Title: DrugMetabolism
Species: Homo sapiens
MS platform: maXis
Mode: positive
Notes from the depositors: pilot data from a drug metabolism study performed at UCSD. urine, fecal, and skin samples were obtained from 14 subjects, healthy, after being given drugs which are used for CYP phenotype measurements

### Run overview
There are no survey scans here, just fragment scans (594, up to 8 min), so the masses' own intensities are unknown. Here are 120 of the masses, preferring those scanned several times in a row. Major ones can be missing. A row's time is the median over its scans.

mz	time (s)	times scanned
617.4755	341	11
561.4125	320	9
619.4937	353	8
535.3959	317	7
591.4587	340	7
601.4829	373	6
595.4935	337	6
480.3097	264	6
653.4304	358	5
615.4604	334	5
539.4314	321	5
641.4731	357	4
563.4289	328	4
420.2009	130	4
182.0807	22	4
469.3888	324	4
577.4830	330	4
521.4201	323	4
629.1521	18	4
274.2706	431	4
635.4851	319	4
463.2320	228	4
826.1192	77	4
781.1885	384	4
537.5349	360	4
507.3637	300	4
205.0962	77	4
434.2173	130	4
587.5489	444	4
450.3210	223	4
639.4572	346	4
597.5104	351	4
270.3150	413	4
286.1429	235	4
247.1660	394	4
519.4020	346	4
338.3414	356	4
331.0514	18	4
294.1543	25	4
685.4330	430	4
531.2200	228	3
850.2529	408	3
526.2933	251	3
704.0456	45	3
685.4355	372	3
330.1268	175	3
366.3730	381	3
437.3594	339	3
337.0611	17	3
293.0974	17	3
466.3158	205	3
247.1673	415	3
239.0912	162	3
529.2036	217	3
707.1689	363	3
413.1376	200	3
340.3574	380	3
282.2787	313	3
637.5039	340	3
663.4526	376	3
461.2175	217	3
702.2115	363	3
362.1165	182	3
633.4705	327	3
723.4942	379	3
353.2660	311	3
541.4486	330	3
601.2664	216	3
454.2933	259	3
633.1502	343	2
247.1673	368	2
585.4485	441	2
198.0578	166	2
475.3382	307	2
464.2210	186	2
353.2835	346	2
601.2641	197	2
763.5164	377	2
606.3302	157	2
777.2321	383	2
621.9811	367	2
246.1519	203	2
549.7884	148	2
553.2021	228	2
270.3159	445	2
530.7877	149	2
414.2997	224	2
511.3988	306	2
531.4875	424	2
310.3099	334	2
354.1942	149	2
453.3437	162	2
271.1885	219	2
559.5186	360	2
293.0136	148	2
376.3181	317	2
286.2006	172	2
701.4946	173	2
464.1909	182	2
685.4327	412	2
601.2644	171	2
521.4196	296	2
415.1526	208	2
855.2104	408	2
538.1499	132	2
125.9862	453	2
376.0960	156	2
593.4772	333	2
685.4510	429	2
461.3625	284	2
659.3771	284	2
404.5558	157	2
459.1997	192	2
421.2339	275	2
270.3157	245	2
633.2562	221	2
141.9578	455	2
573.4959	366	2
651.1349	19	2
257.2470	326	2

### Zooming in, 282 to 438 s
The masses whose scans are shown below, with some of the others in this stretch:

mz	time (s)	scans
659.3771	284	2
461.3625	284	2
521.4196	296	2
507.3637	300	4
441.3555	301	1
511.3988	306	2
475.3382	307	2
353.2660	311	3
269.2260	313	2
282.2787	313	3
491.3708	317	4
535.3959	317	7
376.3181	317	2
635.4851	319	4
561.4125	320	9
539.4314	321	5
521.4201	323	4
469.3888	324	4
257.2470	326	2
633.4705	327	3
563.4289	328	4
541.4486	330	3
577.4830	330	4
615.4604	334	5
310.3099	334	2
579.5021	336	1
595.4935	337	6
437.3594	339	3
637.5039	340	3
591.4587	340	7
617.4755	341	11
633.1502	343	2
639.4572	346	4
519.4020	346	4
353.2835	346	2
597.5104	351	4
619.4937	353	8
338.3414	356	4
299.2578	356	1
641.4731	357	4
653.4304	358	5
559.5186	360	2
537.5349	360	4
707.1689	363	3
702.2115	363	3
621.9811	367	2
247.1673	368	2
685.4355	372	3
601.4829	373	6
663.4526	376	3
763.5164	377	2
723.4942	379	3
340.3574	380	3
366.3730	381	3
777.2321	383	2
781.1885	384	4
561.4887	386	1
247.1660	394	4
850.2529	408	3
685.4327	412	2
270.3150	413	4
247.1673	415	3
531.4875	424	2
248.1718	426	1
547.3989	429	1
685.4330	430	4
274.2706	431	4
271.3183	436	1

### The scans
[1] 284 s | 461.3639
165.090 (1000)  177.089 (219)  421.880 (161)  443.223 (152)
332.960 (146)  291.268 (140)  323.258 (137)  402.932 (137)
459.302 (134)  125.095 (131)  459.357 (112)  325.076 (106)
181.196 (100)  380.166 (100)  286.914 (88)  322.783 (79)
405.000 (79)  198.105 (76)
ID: Ion formula probably C29H49O4+. A better scan would help confirm this.
Ranked candidates for C29H48O4 [M+H]+: 13'-carboxy-alpha-tocopherol, Cc1c(C)c2c(c(C)c1O)CCC(C)(CCCC(C)CCCC(C)CCCC(C)C(=O)O)O2: 0.25; other: 0.75
Peaks: m/z 323.258 C20H35O3+; m/z 291.268 C20H35O+; m/z 177.089 C11H13O2+; m/z 165.090 C10H13O2+; m/z 125.095 C8H13O+

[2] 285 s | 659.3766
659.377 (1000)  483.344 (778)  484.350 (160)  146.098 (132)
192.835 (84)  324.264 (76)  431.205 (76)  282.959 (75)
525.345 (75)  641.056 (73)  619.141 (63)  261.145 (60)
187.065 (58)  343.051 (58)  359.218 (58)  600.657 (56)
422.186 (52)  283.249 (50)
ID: Ion formula probably C35H56NaO10+. A better scan would help confirm this.
Peaks: m/z 659.377 C35H56NaO10+ (precursor); m/z 525.345 C29H49O8+

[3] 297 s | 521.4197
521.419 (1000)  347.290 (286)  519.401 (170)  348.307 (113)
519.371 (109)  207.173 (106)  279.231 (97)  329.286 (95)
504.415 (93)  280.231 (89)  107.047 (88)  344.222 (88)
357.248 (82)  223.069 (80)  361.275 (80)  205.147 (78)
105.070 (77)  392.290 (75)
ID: Ion formula probably C32H57O5+. A better scan would help confirm this.

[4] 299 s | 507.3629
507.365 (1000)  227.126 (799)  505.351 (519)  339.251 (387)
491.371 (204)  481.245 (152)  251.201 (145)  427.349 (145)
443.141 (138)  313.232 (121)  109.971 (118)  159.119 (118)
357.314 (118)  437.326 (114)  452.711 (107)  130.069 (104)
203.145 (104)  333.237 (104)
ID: Ion formula probably C30H51O6+. A better scan would help confirm this.

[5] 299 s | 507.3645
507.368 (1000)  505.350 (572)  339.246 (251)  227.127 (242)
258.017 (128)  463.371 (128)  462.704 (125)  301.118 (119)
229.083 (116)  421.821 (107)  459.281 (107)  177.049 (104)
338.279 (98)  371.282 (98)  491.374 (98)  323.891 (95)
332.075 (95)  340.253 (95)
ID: Ion formula probably C30H51O6+. A better scan would help confirm this.

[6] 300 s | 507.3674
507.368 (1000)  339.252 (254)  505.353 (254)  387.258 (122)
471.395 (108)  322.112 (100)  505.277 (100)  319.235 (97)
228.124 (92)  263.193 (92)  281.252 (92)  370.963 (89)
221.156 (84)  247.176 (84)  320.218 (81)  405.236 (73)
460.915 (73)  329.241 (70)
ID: Ion formula probably C30H51O6+. A better scan would help confirm this.

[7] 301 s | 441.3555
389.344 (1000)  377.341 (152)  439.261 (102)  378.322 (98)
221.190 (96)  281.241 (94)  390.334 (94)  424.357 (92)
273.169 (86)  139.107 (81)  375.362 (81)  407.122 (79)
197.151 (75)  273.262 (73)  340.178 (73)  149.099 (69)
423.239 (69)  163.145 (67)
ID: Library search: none. Ranked ion formulas (unconfirmed): C26H49O5+, score 0.33. Neutral losses: CH2O2 + H2O to 377.341.

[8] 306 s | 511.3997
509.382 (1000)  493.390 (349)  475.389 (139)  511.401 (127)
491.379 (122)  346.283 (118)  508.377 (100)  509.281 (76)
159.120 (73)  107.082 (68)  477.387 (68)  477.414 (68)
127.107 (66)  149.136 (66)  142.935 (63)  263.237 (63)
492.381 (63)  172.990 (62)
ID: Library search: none. Formula: undetermined. Neutral losses: H2O to 493.390.

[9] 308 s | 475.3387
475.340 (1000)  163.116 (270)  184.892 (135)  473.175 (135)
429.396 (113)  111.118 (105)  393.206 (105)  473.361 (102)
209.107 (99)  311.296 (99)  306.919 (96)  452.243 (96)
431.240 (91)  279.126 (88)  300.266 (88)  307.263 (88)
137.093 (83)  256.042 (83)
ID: Ion formula probably C27H48NaO5+. Another ion of the same compound would help confirm this.

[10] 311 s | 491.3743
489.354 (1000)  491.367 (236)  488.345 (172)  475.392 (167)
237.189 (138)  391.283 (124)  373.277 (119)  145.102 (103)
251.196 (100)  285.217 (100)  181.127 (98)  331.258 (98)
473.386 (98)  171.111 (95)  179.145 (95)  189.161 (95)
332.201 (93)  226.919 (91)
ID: Ion formula probably C30H51O5+.

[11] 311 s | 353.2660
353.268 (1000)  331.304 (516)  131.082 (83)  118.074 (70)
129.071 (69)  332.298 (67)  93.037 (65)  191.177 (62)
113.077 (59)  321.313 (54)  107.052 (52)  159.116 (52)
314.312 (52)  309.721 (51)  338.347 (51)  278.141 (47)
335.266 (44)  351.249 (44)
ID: Ion formula probably C19H38NaO4+. Another ion of the same compound would help confirm this.

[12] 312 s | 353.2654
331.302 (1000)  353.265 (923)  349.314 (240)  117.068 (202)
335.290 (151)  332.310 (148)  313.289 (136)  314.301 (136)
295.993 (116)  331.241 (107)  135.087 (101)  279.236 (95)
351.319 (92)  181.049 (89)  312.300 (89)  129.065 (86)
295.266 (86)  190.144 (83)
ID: Ion formula probably C19H38NaO4+. Another ion of the same compound would help confirm this. Much of the strong signal is not assigned to this ion.

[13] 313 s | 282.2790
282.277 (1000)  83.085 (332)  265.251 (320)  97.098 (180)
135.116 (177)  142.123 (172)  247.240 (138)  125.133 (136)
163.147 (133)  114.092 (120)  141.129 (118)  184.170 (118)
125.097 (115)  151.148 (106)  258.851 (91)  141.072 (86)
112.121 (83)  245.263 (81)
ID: Composition C18H36NO+; not identified further.
Peaks: m/z 282.277 C18H36NO+ (precursor); m/z 265.251 C18H33O+; m/z 247.240 C18H31+; m/z 184.170 C11H22NO+; m/z 151.148 C11H19+; m/z 142.123 C8H16NO+; m/z 135.116 C10H15+; m/z 125.133 C9H17+; m/z 125.097 C8H13O+; m/z 114.092 C6H12NO+; m/z 83.085 C6H11+

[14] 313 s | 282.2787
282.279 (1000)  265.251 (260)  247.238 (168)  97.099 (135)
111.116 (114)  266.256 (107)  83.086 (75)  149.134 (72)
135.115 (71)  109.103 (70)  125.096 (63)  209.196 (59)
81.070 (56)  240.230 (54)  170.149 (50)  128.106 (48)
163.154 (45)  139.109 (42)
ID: Probably FA 18:1 amide, C18H35NO, as [M+H]+.
Peaks: m/z 282.279 C18H36NO+ (precursor); m/z 265.251 C18H33O+; m/z 247.238 C18H31+; m/z 240.230 C15H30NO+; m/z 135.115 C10H15+; m/z 128.106 C7H14NO+; m/z 125.096 C8H13O+; m/z 111.116 C8H15+; m/z 83.086 C6H11+; m/z 81.070 C6H9+

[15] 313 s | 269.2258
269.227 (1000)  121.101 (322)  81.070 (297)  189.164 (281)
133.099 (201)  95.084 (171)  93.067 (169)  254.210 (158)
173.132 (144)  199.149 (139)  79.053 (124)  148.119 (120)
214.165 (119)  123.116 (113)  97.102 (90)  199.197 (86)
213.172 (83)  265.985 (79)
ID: Ion formula probably C20H29+.
Ranked candidates for C20H28 [M+H]+: Anhydrovitamin A, C=CC(C)=CC=CC(C)=CC=C1C(C)=CCCC1(C)C: 0.27; C=CC=C(C)C=CC(C)=CC=C1C(C)=CCCC1(C)C: 0.05; other: 0.68
Peaks: m/z 269.227 C20H29+ (precursor); m/z 199.149 C15H19+; m/z 189.164 C14H21+; m/z 173.132 C13H17+; m/z 133.099 C10H13+; m/z 123.116 C9H15+; m/z 121.101 C9H13+; m/z 97.102 C7H13+; m/z 95.084 C7H11+; m/z 81.070 C6H9+; m/z 79.053 C6H7+

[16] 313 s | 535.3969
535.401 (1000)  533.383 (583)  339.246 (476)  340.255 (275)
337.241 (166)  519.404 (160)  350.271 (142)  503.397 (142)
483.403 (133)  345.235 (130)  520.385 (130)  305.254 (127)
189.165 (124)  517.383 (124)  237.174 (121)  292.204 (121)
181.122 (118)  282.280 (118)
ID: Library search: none. Formula: undetermined. Neutral losses: H2O to 517.383.

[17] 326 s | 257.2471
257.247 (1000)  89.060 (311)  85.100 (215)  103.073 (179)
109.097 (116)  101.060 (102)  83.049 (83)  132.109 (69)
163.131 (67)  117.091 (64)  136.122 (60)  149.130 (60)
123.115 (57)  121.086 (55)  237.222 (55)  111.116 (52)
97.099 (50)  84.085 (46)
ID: Likely formula C16H32O2 ([M+H]+, ion C16H33O2+).
Ranked candidates for C16H32O2 [M+H]+: Methyl pentadecanoate, CCCCCCCCCCCCCCC(=O)OC: 0.11; Ethyl myristate, CCCCCCCCCCCCCC(=O)OCC: 0.04; Palmitic acid, CCCCCCCCCCCCCCCC(=O)O: 0.03; other: 0.82
Peaks: m/z 257.247 C16H33O2+ (precursor); m/z 123.115 C9H15+; m/z 117.091 C6H13O2+; m/z 111.116 C8H15+; m/z 103.073 C5H11O2+; m/z 101.060 C5H9O2+; m/z 85.100 C6H13+; m/z 83.049 C5H7O+

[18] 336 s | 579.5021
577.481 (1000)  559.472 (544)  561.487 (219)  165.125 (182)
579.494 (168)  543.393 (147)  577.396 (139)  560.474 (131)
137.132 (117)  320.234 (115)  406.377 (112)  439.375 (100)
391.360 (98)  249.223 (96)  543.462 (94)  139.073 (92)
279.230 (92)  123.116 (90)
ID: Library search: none. Formula: undetermined. Neutral losses: H2O to 561.487. Fragments with one fitting formula: 137.132 C10H17+.

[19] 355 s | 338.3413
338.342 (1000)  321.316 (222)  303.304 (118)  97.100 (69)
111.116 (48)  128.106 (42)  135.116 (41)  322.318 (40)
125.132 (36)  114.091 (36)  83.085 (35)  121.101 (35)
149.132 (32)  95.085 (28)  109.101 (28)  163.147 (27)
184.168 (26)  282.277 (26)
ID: Lipid FA 22:1 amide (C22H43NO, [M+H]+), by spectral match.
Peaks: m/z 338.342 C22H44NO+ (precursor); m/z 321.316 C22H41O+; m/z 303.304 C22H39+; m/z 282.277 C18H36NO+; m/z 184.168 C11H22NO+; m/z 163.147 C12H19+; m/z 149.132 C11H17+; m/z 135.116 C10H15+; m/z 128.106 C7H14NO+; m/z 125.132 C9H17+; m/z 121.101 C9H13+; m/z 114.091 C6H12NO+; m/z 111.116 C8H15+; m/z 109.101 C8H13+; m/z 97.100 C7H13+; m/z 95.085 C7H11+; m/z 83.085 C6H11+

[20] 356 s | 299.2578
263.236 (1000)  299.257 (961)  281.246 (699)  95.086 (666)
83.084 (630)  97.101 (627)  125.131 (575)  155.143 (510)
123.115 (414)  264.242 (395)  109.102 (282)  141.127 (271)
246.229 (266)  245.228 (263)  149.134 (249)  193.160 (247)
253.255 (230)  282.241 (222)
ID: Composition C18H35O3+; not identified further.
Peaks: m/z 299.257 C18H35O3+ (precursor); m/z 281.246 C18H33O2+; m/z 263.236 C18H31O+; m/z 155.143 C10H19O+; m/z 141.127 C9H17O+; m/z 125.131 C9H17+; m/z 123.115 C9H15+; m/z 109.102 C8H13+; m/z 97.101 C7H13+; m/z 95.086 C7H11+; m/z 83.084 C6H11+

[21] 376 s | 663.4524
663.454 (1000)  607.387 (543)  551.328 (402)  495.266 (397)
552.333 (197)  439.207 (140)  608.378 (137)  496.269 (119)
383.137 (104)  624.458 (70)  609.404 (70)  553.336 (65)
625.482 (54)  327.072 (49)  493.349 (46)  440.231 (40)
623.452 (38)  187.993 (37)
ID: Tentative: Tris(2,4-di-tert-butylphenyl)phosphate (C42H63O4P, [M+H]+), CC(C)(C)c1ccc(OP(=O)(Oc2ccc(C(C)(C)C)cc2C(C)(C)C)Oc2ccc(C(C)(C)C)cc2C(C)(C)C)c(C(C)(C)C)c1, or a close isomer.
Peaks: m/z 663.454 C42H64O4P+ (precursor); m/z 607.387 C38H56O4P+; m/z 551.328 C34H48O4P+; m/z 495.266 C30H40O4P+; m/z 383.137 C22H24O4P+

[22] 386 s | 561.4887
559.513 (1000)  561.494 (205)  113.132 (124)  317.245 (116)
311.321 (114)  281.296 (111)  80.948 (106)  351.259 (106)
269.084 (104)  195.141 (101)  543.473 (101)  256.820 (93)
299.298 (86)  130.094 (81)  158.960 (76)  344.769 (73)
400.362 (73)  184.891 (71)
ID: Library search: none. Formula: undetermined. Neutral losses: H2O to 543.473. Fragments with one fitting formula: 113.132 C8H17+.

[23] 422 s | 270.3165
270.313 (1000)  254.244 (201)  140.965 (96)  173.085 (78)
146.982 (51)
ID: Composition C18H40N+; not identified further. A better scan would help confirm this.

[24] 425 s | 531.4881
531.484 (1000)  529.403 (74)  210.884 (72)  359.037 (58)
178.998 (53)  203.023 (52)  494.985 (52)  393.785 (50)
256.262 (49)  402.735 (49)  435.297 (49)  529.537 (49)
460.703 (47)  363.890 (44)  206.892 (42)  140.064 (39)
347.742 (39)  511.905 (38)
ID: Composition C32H64N2NaO2+; not identified further. Another ion of the same compound would help confirm this.

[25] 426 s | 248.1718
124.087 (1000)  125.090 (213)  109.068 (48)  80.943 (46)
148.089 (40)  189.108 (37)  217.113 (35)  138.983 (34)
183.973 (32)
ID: Ion formula probably C12H19N6+. What was isolated is the M+1 isotope of that ion.

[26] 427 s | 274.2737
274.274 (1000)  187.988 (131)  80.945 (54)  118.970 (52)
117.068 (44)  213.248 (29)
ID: Ion formula probably C16H36NO2+.

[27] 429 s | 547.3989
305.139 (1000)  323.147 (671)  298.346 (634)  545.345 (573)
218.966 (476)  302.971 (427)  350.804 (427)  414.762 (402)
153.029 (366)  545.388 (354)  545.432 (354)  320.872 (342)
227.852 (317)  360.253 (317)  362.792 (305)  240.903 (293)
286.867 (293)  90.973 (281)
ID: Composition C33H55O6+; not identified further. A better scan would help confirm this. Much of the strong signal is not assigned to this ion.

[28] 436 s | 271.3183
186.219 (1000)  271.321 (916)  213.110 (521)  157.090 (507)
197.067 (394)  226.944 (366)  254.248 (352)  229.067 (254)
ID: Ion formula probably C18H40N+. What was isolated is the M+1 isotope of that ion.

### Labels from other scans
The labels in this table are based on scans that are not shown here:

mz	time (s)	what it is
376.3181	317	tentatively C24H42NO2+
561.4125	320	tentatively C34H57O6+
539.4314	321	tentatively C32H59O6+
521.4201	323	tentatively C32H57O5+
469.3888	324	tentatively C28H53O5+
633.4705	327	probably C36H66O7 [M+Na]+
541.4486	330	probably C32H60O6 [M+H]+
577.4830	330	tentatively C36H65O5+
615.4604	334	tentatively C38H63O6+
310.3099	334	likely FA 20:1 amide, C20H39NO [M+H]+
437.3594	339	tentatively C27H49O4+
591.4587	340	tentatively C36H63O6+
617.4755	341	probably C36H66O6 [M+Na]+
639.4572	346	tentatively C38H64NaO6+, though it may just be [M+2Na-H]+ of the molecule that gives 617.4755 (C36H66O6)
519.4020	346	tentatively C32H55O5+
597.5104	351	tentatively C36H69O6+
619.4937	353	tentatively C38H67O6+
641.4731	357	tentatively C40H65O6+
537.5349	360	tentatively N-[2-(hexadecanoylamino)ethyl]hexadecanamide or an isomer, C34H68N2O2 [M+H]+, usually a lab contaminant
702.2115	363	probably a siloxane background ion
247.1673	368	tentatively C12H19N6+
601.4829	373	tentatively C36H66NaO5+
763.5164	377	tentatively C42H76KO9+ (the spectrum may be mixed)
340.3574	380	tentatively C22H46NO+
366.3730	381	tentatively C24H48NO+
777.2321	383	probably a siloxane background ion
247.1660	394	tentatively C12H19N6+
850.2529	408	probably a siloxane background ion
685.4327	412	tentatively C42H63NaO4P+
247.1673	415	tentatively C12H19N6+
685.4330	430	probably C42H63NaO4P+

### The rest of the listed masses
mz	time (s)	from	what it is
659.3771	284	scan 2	tentatively C35H56NaO10+
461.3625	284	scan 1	tentatively C29H49O4+
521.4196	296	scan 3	tentatively C32H57O5+
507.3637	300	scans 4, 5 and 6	tentatively C30H51O6+
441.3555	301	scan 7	unknown
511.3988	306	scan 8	unknown
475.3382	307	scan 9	tentatively C27H48NaO5+
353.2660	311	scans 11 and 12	tentatively C19H38NaO4+
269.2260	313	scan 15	tentatively C20H29+
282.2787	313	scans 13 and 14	likely FA 18:1 amide, C18H35NO [M+H]+, usually a lab contaminant
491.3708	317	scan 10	tentatively C30H51O5+
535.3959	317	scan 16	unknown
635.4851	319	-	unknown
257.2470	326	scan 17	probably C16H32O2 [M+H]+
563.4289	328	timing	probably [M+Na]+ of the molecule that gives 541.4486 (C32H60O6)
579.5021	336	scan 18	unknown
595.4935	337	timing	probably [M+H]+ of the molecule that gives 617.4755 (C36H66O6)
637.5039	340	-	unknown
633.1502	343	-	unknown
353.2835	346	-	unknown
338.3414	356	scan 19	putatively FA 22:1 amide, C22H43NO [M+H]+, usually a lab contaminant
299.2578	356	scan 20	C18H35O3+
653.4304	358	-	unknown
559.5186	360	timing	probably [M+Na]+ of the molecule that gives 537.5349 (tentatively N-[2-(hexadecanoylamino)ethyl]hexadecanamide or an isomer), usually a lab contaminant
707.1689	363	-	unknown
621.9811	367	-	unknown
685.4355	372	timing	probably [M+Na]+ of the molecule that gives 663.4526 (tentatively Tris(2,4-di-tert-butylphenyl)phosphate or an isomer), usually a lab contaminant
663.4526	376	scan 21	tentatively Tris(2,4-di-tert-butylphenyl)phosphate or an isomer, C42H63O4P [M+H]+, usually a lab contaminant
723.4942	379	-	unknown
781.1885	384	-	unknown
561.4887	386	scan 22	unknown
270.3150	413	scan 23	probably C18H40N+
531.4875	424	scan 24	probably C32H64N2NaO2+
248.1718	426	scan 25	perhaps an isotope peak of C12H19N6+
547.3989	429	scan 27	probably C33H55O6+ (the spectrum may be mixed)
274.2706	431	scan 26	tentatively C16H36NO2+
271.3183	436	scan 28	perhaps an isotope peak of C18H40N+

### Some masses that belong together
- At 330 s, 2 masses probably come from one molecule, C32H60O6: 541.4486 [M+H]+ and 563.4289 [M+Na]+.
- At 341 s, 2 masses probably come from one molecule, C36H66O6: 617.4755 [M+Na]+ and 595.4935 [M+H]+.
- At 360 s, 2 masses probably come from one molecule, tentatively N-[2-(hexadecanoylamino)ethyl]hexadecanamide or an isomer (C34H68N2O2), usually a lab contaminant: 537.5349 [M+H]+ and 559.5186 [M+Na]+.
- At 376 s, 2 masses probably come from one molecule, tentatively Tris(2,4-di-tert-butylphenyl)phosphate or an isomer (C42H63O4P), usually a lab contaminant: 663.4526 [M+H]+ and 685.4355 [M+Na]+.